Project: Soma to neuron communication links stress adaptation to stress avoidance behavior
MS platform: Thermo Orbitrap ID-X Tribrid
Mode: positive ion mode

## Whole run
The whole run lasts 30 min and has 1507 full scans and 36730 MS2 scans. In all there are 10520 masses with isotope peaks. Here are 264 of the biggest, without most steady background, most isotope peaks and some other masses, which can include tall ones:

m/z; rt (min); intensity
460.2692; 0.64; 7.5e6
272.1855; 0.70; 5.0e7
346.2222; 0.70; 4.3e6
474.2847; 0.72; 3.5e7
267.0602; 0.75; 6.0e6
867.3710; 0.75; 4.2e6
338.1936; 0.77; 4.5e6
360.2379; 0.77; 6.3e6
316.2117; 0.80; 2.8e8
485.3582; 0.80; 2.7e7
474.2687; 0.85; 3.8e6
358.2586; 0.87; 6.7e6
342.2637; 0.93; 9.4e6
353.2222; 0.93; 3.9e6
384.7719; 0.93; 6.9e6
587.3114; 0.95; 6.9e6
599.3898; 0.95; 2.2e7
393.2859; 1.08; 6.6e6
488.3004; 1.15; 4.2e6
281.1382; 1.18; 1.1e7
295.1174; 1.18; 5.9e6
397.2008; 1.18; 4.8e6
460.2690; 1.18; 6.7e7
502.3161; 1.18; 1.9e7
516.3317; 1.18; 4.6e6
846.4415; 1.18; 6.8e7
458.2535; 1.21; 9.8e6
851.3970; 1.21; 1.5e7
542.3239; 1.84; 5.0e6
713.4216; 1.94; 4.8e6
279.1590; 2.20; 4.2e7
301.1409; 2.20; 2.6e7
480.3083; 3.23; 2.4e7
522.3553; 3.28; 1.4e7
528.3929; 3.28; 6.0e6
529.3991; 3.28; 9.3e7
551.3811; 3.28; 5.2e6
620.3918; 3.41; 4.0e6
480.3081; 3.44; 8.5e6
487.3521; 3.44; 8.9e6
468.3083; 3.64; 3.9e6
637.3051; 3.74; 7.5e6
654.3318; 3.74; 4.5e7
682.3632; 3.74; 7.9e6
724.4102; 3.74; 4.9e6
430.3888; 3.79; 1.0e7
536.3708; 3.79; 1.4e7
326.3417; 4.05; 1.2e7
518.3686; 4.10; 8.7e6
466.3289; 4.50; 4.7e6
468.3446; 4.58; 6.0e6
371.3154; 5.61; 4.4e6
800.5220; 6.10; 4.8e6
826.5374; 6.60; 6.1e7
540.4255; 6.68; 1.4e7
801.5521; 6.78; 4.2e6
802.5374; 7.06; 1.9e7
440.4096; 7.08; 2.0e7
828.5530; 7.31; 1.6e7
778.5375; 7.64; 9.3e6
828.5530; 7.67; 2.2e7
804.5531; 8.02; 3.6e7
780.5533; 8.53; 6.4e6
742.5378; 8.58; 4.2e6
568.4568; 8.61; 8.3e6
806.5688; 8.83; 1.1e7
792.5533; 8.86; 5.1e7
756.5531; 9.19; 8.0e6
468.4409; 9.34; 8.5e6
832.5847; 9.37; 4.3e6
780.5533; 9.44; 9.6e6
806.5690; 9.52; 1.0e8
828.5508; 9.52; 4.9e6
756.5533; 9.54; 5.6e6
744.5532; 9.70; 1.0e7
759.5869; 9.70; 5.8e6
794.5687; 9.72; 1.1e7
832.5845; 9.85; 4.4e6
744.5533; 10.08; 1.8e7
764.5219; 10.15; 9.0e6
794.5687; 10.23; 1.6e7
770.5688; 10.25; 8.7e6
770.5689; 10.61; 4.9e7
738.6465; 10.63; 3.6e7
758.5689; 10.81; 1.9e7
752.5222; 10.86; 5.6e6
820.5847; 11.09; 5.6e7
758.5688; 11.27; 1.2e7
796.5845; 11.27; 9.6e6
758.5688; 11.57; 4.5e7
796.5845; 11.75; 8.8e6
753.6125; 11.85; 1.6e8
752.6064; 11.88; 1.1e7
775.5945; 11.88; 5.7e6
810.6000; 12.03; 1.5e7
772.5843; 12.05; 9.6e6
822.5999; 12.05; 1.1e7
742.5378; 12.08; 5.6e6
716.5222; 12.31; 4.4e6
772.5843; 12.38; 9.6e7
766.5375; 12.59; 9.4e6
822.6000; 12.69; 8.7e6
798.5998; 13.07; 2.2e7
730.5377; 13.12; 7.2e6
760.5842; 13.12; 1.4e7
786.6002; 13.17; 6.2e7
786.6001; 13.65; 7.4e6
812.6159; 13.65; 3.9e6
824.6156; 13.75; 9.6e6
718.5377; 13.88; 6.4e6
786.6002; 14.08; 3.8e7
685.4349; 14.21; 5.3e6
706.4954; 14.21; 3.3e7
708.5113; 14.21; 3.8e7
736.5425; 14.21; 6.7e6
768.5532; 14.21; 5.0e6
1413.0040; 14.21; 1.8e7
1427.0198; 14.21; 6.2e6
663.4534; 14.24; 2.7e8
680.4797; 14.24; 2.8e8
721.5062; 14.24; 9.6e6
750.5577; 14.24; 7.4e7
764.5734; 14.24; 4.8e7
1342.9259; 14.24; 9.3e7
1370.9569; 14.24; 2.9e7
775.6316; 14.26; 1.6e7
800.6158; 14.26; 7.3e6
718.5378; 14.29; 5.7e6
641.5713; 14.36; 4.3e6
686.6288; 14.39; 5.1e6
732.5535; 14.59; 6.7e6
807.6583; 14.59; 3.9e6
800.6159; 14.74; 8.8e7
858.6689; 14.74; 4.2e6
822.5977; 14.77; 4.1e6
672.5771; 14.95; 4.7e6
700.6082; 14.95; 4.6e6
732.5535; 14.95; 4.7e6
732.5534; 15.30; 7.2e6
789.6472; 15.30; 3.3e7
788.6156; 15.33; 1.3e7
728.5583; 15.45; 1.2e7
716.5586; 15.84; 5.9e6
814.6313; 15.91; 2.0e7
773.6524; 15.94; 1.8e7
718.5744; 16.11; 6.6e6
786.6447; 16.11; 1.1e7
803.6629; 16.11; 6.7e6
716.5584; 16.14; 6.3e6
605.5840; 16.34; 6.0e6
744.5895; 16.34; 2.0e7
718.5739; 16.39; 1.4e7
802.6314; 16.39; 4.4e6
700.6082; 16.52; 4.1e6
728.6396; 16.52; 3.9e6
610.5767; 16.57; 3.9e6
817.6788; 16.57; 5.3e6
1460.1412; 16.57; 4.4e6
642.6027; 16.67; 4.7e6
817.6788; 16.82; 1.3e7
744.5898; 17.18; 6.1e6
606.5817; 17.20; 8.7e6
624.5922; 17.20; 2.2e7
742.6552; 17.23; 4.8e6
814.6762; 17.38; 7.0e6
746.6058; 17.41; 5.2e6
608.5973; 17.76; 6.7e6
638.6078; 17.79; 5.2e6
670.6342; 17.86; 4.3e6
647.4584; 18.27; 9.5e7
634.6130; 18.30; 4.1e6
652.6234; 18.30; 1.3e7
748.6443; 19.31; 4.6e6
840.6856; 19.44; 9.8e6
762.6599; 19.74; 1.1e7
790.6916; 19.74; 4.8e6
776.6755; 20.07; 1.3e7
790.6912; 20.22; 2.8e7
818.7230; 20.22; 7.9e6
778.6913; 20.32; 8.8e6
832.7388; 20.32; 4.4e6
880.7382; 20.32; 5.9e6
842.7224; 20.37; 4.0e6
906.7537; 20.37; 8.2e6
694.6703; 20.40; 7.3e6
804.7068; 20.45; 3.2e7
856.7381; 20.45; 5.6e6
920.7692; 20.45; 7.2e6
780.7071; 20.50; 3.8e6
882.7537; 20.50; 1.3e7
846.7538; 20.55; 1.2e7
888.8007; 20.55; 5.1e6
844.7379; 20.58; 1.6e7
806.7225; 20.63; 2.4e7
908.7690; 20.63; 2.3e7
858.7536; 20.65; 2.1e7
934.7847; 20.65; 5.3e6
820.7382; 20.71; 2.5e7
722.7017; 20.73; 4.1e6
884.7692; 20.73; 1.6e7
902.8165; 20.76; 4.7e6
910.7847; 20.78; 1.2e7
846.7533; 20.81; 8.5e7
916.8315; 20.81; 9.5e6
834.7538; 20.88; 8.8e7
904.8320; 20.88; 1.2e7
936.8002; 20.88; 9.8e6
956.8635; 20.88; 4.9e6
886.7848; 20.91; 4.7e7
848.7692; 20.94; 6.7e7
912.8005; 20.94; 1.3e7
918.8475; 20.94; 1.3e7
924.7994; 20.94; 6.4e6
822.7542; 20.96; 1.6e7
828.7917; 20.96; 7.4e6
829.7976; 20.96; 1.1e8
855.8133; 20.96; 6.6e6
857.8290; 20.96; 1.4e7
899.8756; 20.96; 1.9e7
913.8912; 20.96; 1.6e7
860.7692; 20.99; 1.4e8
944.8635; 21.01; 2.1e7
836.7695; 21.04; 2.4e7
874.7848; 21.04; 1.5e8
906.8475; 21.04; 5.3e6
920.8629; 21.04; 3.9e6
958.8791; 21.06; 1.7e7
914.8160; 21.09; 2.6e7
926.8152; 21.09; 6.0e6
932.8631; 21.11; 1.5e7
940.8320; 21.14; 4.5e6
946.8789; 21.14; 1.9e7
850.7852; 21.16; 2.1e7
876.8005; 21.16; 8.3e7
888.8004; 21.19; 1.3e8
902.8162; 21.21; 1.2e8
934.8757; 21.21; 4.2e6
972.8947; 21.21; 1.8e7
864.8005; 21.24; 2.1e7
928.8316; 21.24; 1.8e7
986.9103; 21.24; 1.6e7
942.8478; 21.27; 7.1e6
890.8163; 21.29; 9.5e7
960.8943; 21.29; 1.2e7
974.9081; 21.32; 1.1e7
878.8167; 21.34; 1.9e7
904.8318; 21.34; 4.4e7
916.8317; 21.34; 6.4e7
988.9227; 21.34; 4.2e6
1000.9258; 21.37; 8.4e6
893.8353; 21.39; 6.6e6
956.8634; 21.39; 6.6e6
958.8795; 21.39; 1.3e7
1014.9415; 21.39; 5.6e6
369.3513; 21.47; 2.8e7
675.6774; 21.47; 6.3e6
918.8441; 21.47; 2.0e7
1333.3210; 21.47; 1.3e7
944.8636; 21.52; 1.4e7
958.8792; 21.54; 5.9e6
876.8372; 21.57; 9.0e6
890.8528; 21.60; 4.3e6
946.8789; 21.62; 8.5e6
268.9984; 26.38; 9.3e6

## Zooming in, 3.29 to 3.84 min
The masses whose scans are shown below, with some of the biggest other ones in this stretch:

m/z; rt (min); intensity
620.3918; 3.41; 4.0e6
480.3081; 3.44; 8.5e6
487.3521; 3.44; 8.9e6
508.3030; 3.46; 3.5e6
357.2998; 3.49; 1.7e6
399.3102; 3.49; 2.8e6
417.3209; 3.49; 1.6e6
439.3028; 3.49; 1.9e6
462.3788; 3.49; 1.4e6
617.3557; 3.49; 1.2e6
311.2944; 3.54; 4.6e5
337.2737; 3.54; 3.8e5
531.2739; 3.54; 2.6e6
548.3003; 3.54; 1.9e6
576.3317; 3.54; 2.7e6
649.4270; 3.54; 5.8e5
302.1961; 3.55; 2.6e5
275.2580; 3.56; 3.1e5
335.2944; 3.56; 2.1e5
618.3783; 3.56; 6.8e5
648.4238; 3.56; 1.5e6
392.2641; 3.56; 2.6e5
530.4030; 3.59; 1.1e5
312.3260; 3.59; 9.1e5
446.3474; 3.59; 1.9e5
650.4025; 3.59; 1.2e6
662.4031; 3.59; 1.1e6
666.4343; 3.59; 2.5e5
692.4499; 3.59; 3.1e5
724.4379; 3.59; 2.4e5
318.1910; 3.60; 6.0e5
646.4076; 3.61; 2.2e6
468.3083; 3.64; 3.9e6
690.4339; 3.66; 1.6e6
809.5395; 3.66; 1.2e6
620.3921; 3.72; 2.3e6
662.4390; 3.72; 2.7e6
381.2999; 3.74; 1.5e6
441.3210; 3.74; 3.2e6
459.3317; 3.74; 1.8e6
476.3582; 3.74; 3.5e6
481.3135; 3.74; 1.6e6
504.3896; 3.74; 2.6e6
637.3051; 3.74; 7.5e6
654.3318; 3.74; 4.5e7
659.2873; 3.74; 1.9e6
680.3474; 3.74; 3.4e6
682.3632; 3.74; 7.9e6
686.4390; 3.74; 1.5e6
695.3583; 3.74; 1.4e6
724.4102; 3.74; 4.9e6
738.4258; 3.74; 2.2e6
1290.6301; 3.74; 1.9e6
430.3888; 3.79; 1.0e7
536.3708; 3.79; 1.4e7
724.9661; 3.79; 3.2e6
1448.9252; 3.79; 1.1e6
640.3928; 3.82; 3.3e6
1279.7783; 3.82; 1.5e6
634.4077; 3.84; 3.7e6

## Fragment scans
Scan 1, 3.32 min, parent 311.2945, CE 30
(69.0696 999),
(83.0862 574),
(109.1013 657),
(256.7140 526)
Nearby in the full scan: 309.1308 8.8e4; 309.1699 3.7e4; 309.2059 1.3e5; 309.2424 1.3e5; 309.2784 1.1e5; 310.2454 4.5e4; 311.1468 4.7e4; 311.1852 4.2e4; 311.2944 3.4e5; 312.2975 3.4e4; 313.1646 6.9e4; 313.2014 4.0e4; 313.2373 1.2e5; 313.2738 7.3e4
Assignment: The ion is C20H39O2+. Estimated probability 0.99.
Candidates, with the chance of each: 3-hydroxyeicosanoate, CCCCCCCCCCCCCCCCCC(O)CC(=O)O as [M+H-H2O]+ 0.05; [(Z)-octadec-14-enyl] acetate, CCCC=CCCCCCCCCCCCCCOC(C)=O as [M+H]+ 0.03; 3-hydroxy-4,6,8,10,12-pentamethylpentadec-6-en-5-one, CCCC(C)CC(C)CC(C)C=C(C)C(=O)C(C)C(O)CC as [M+H]+ 0.03; something else 0.89
Peaks: 69.0696 C5H9+; 83.0862 C6H11+; 109.1013 C8H13+

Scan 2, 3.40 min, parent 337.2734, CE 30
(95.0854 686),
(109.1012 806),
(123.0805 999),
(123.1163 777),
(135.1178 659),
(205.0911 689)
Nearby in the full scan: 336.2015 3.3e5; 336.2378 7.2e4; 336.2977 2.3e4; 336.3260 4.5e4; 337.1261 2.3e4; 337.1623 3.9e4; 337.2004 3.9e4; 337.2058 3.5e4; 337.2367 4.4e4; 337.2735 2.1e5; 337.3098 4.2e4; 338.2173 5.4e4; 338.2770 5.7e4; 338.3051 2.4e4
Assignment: The ion is C21H37O3+. May be an in-source fragment. Estimated probability 0.98.
Peaks: 95.0854 C7H11+; 109.1012 C8H13+; 123.0805 C8H11O+; 123.1163 C9H15+

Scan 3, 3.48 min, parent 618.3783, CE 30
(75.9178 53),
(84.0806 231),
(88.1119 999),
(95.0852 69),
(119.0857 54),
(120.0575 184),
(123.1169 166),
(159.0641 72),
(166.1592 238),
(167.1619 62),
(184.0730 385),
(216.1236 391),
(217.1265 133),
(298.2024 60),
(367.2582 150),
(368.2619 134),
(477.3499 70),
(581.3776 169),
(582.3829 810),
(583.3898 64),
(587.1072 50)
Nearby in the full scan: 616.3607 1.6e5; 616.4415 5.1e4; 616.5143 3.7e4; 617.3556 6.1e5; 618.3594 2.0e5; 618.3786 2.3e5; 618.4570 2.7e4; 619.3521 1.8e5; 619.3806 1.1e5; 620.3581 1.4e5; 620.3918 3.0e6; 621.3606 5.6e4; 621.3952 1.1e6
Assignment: Low-mass fragments fit 123.1169 C9H15+, 119.0857 C9H11+, 95.0852 C7H11+, 88.1119 C5H14N+, 84.0806 C5H10N+. Formula: undetermined. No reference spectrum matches. The spectrum may be mixed.

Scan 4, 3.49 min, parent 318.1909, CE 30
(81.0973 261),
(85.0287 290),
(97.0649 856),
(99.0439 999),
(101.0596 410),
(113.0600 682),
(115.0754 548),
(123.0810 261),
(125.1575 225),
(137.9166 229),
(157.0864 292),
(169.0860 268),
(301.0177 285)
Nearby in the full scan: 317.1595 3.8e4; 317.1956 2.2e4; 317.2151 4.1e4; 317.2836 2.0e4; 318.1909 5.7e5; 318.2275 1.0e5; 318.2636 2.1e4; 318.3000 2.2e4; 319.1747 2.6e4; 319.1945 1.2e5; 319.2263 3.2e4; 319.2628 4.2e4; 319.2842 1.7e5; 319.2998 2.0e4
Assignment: Best ion formula, uncertain: C15H28NO6+. Estimated probability 0.87.
Peaks: 85.0287 C4H5O2+; 97.0649 C6H9O+; 99.0439 C5H7O2+; 101.0596 C5H9O2+; 113.0600 C6H9O2+; 115.0754 C6H11O2+; 123.0810 C8H11O+; 157.0864 C8H13O3+; 169.0860 C9H13O3+

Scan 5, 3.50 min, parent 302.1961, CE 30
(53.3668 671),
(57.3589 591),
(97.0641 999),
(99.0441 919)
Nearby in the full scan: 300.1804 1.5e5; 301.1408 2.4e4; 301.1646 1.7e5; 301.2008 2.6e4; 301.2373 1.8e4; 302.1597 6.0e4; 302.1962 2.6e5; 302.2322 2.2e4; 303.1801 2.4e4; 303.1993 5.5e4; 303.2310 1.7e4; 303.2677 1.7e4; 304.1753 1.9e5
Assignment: The ion is C15H28NO5+. Estimated probability 0.97.
Peaks: 97.0641 C6H9O+; 99.0441 C5H7O2+

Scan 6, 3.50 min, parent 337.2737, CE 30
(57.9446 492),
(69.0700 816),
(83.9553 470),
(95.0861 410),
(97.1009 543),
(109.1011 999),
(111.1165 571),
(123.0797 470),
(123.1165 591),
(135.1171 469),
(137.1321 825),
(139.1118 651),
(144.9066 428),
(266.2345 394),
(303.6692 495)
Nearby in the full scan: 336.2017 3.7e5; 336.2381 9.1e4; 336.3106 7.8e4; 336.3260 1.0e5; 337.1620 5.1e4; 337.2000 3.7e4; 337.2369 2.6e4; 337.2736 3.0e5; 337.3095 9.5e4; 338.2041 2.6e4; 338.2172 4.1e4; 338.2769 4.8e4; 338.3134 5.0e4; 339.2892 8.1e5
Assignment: Best ion formula, uncertain: C21H37O3+. May be an in-source fragment. Estimated probability 0.70.
Peaks: 69.0700 C5H9+; 95.0861 C7H11+; 97.1009 C7H13+; 109.1011 C8H13+; 111.1165 C8H15+; 123.0797 C8H11O+; 123.1165 C9H15+; 135.1171 C10H15+; 137.1321 C10H17+; 139.1118 C9H15O+

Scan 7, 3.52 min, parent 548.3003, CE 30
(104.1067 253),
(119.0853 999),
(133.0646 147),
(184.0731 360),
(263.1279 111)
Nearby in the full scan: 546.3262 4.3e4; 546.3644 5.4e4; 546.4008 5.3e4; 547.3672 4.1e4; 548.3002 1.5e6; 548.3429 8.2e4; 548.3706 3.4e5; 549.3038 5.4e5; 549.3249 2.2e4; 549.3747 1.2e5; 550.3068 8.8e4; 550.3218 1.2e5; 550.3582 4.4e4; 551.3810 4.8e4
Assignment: Formula only (level 4): ion C33H42NO6+; adduct uncertain.
Peaks: 104.1067 C5H14NO+; 119.0853 C9H11+; 133.0646 C9H9O+; 263.1279 C15H19O4+

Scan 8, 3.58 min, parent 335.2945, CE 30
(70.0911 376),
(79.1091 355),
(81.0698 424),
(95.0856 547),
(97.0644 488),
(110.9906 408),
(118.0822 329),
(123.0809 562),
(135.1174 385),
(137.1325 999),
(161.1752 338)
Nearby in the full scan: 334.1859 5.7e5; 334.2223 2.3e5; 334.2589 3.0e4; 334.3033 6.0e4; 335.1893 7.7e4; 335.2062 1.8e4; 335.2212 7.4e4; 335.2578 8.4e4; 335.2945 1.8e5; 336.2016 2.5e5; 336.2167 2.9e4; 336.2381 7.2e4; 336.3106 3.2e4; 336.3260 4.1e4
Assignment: Best ion formula, uncertain: C22H39O2+. Estimated probability 0.82. The spectrum may be mixed.
Peaks: 81.0698 C6H9+; 95.0856 C7H11+; 97.0644 C6H9O+; 123.0809 C8H11O+; 135.1174 C10H15+; 137.1325 C10H17+

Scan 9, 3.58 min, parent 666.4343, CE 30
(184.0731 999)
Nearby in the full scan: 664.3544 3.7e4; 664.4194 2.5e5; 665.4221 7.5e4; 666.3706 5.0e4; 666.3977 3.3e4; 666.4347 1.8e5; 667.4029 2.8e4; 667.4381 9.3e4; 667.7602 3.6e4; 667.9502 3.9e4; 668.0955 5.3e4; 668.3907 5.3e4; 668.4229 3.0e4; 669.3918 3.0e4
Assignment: Tentatively the lipid PC 25:1;O2 (C33H64NO10P, [M+H]+). Estimated probability 0.82.
Peaks: 184.0731 C5H15NO4P+

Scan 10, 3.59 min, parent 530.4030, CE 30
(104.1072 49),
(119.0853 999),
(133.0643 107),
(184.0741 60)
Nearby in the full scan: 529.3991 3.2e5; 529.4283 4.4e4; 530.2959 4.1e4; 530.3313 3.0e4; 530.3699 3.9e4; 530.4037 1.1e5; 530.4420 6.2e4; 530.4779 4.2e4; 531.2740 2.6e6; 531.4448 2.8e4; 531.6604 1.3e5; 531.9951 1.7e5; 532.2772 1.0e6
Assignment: Low-mass fragments fit 133.0643 C9H9O+, 119.0853 C9H11+. Formula: undetermined. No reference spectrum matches. The spectrum may be mixed.

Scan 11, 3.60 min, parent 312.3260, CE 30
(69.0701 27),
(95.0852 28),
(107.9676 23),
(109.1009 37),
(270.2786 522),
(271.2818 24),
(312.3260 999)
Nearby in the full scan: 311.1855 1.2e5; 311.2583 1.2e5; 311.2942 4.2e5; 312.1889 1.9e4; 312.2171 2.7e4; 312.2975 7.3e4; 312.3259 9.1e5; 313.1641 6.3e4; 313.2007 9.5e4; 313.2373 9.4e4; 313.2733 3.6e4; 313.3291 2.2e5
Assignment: The ion is C20H42NO+. Estimated probability 0.99.
Peaks: 69.0701 C5H9+; 95.0852 C7H11+; 109.1009 C8H13+; 270.2786 C17H36NO+ (loss of C3H6); 312.3260 C20H42NO+ precursor

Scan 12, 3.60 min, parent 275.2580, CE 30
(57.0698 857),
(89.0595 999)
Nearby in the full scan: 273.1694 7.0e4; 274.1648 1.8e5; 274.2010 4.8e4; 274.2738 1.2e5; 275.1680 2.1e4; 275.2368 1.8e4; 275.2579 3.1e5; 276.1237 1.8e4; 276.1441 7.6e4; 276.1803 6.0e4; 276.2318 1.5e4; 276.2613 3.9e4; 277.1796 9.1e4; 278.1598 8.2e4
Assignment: [M+H]+ of C16H34O3; probably 2-(2-dodecoxyethoxy)ethanol, CCCCCCCCCCCCOCCOCCO or a near isomer. Estimated probability 0.73. Class: Organooxygen compounds. A better scan would help confirm this.
Peaks: 57.0698 C4H9+

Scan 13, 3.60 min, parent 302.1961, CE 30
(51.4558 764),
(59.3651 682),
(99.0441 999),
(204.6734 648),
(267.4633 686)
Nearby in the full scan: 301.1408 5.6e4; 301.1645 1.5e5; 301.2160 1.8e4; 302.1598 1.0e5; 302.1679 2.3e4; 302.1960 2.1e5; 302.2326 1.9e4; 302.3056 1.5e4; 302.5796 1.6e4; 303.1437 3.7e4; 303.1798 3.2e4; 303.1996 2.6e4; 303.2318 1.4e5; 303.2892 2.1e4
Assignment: The ion is C15H28NO5+. A better scan would help confirm this. Some main peaks are unassigned, so the spectrum may be mixed.

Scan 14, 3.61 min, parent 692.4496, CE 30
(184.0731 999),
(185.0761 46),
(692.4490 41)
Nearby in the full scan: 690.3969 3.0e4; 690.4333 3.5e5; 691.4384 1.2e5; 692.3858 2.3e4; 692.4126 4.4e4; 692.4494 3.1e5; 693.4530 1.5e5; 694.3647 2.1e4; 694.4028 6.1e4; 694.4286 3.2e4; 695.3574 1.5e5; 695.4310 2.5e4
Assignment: Best ion formula, uncertain: C35H67NO10P+.
Peaks: 184.0731 C5H15NO4P+; 692.4490 C35H67NO10P+ precursor

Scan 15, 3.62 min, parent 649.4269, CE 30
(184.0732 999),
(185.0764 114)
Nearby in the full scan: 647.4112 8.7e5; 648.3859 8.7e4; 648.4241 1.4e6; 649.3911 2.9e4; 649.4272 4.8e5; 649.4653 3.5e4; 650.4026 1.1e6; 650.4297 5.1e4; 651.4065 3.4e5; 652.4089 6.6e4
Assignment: Best ion formula, uncertain: C33H63NO9P+.

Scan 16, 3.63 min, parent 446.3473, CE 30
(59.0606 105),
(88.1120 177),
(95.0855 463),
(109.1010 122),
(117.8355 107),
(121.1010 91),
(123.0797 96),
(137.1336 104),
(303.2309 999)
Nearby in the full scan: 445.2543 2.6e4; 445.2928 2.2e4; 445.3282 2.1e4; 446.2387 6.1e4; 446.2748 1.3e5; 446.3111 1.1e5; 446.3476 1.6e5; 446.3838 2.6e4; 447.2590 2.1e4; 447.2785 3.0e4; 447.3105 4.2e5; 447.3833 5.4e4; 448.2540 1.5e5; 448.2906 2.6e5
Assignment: Best ion formula, uncertain: C24H48NO6+. This ion alone may not settle the call. Some main peaks are unassigned, so the spectrum may be mixed. The spectrum may be mixed.

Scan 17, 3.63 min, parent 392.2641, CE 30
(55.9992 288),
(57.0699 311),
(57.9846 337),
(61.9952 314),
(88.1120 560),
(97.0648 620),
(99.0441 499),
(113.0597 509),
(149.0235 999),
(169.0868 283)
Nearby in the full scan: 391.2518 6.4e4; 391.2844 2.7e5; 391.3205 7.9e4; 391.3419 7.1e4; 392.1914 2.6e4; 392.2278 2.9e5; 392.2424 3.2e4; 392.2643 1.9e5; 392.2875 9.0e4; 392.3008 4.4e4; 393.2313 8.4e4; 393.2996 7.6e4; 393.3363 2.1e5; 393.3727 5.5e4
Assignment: Best ion formula, uncertain: C19H38NO7+. This ion alone may not settle the call. Estimated probability 0.80. The spectrum may be mixed.
Peaks: 57.0699 C4H9+; 88.1120 C5H14N+; 97.0648 C6H9O+; 99.0441 C5H7O2+; 113.0597 C6H9O2+; 149.0235 C8H5O3+

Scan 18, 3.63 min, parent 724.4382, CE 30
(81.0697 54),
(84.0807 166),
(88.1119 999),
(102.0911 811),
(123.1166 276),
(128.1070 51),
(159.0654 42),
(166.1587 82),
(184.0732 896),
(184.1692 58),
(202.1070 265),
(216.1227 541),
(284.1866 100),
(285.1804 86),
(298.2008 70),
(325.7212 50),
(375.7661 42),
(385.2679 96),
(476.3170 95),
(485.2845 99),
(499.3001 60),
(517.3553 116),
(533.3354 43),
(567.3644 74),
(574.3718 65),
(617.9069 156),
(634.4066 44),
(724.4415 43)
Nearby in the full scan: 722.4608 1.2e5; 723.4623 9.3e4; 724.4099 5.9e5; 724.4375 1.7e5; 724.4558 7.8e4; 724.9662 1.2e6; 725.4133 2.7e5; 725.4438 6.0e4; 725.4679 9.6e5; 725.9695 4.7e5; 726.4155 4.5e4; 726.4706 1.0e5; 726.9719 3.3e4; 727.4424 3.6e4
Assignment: Low-mass fragments fit 166.1587 C11H20N+, 128.1070 C7H14NO+, 123.1166 C9H15+, 102.0911 C5H12NO+, 88.1119 C5H14N+, 84.0807 C5H10N+, 81.0697 C6H9+. Tentative formulas, best first: C37H62N3O11+, score 0.15. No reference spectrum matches. The spectrum may be mixed.

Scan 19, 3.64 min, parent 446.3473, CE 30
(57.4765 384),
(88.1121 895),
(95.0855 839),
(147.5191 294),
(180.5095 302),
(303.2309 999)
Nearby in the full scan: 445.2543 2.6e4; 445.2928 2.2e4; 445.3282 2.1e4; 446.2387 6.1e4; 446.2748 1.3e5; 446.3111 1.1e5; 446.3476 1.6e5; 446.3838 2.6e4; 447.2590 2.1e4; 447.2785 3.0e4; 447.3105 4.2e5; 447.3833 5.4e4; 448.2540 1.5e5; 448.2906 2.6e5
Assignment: Best ion formula, uncertain: C24H48NO6+. This ion alone may not settle the call. Some main peaks are unassigned, so the spectrum may be mixed. The spectrum may be mixed.

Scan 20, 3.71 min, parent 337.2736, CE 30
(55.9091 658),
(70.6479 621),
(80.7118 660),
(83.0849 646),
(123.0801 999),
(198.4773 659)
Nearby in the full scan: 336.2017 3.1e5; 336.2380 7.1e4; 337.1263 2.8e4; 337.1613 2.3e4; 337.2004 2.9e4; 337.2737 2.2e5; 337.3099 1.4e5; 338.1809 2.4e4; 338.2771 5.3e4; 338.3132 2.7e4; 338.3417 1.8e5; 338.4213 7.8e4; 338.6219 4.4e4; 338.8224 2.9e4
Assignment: Best ion formula, uncertain: C21H37O3+. Some main peaks are unassigned, so the spectrum may be mixed.

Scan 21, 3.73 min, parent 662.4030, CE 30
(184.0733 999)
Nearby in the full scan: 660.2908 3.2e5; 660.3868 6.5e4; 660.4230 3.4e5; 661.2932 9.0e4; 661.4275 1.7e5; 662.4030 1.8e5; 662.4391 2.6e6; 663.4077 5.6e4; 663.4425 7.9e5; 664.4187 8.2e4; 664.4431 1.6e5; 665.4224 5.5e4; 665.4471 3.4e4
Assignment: Ion C33H61NO10P+, likely [M+H]+ of C33H60NO10P; structure open. Estimated probability 0.90. Class: Glycerophospholipids. The spectrum may be mixed.
Peaks: 184.0733 C5H15NO4P+

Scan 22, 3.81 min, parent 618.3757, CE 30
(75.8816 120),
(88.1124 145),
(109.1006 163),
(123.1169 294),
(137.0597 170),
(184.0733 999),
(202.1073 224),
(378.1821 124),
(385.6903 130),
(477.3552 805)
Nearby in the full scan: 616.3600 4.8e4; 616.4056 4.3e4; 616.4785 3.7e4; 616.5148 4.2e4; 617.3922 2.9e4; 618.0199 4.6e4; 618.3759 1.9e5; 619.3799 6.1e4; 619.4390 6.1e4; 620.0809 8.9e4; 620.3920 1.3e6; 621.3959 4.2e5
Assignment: Best ion formula, uncertain: C31H57NO9P+. Estimated probability 0.81. Class: Glycerophospholipids.
Peaks: 88.1124 C5H14N+; 109.1006 C8H13+; 123.1169 C9H15+; 137.0597 C8H9O2+; 184.0733 C5H15NO4P+; 202.1073 C9H16NO4+; 477.3552 C29H49O5+

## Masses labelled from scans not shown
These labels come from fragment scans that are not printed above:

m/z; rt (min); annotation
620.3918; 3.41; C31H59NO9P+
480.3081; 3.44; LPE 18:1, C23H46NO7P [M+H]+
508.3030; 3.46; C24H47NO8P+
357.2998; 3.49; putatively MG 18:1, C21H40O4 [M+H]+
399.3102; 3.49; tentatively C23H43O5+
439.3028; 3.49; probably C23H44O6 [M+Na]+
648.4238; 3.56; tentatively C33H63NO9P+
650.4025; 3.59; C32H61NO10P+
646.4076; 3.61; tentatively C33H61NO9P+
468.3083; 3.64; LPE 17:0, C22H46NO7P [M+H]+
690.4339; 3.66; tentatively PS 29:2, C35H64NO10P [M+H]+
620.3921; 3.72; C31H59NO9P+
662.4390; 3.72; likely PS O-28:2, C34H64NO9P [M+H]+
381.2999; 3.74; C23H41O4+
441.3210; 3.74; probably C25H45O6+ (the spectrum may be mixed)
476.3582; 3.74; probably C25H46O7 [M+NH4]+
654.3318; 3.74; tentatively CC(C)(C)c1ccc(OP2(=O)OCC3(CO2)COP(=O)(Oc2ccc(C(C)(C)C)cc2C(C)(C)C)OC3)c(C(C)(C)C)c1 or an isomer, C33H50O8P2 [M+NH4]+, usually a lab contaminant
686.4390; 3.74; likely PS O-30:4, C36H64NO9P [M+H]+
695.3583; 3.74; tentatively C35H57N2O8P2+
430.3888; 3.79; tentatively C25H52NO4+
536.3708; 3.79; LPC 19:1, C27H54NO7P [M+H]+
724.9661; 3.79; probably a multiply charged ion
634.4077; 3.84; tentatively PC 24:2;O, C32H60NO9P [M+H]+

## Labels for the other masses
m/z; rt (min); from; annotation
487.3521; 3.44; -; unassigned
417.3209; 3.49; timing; probably [M+H]+ of the molecule that gives 439.3028 (C23H44O6)
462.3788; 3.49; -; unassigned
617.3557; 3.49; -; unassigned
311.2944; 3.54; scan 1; C20H39O2+
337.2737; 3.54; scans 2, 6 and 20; C21H37O3+
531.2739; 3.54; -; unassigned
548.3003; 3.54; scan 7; C33H42NO6+
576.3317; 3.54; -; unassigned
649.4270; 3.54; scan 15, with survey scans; probably an isotope peak of 648.4238
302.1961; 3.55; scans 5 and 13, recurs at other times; C15H28NO5+ (perhaps background, or a peak's tail)
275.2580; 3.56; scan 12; likely 2-(2-dodecoxyethoxy)ethanol or an isomer, C16H34O3 [M+H]+, usually a lab contaminant
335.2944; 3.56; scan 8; tentatively C22H39O2+ (the spectrum may be mixed)
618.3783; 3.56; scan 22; tentatively C31H57NO9P+
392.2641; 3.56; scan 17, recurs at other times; tentatively C19H38NO7+ (the spectrum may be mixed) (perhaps background, or a peak's tail)
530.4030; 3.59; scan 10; unassigned
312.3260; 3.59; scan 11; C20H42NO+
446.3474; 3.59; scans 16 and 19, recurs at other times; tentatively C24H48NO6+ (the spectrum may be mixed) (perhaps background, or a peak's tail)
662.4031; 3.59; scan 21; probably C33H60NO10P [M+H]+ (the spectrum may be mixed)
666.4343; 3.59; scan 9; tentatively PC 25:1;O2, C33H64NO10P [M+H]+
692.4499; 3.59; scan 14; tentatively C35H67NO10P+
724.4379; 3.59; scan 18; unassigned
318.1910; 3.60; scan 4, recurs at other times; tentatively C15H28NO6+ (perhaps background, or a peak's tail)
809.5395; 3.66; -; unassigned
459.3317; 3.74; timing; probably [M+H]+ of the molecule that gives 476.3582 (C25H46O7)
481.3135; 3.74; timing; probably [M+Na]+ of the molecule that gives 476.3582 (C25H46O7)
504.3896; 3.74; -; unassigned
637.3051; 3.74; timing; probably [M+H]+ of the molecule that gives 654.3318 (C33H50O8P2), usually a lab contaminant
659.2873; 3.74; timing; probably [M+Na]+ of the molecule that gives 654.3318 (C33H50O8P2), usually a lab contaminant
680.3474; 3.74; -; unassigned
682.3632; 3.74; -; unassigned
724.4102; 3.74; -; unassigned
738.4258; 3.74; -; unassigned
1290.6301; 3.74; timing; probably [2M+NH4]+ of the molecule that gives 654.3318 (C33H50O8P2), usually a lab contaminant
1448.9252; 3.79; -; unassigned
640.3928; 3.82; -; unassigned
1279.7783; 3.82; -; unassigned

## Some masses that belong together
- At 3.49 min, 2 masses probably come from one molecule, C23H44O6: 439.3028 [M+Na]+ and 417.3209 [M+H]+.
- At 3.74 min, 4 masses probably come from one molecule, tentatively CC(C)(C)c1ccc(OP2(=O)OCC3(CO2)COP(=O)(Oc2ccc(C(C)(C)C)cc2C(C)(C)C)OC3)c(C(C)(C)C)c1 or an isomer (C33H50O8P2), usually a lab contaminant: 654.3318 [M+NH4]+, 637.3051 [M+H]+, 659.2873 [M+Na]+ and 1290.6301 [2M+NH4]+.
- At 3.74 min, 3 masses probably come from one molecule, C25H46O7: 476.3582 [M+NH4]+, 459.3317 [M+H]+ and 481.3135 [M+Na]+.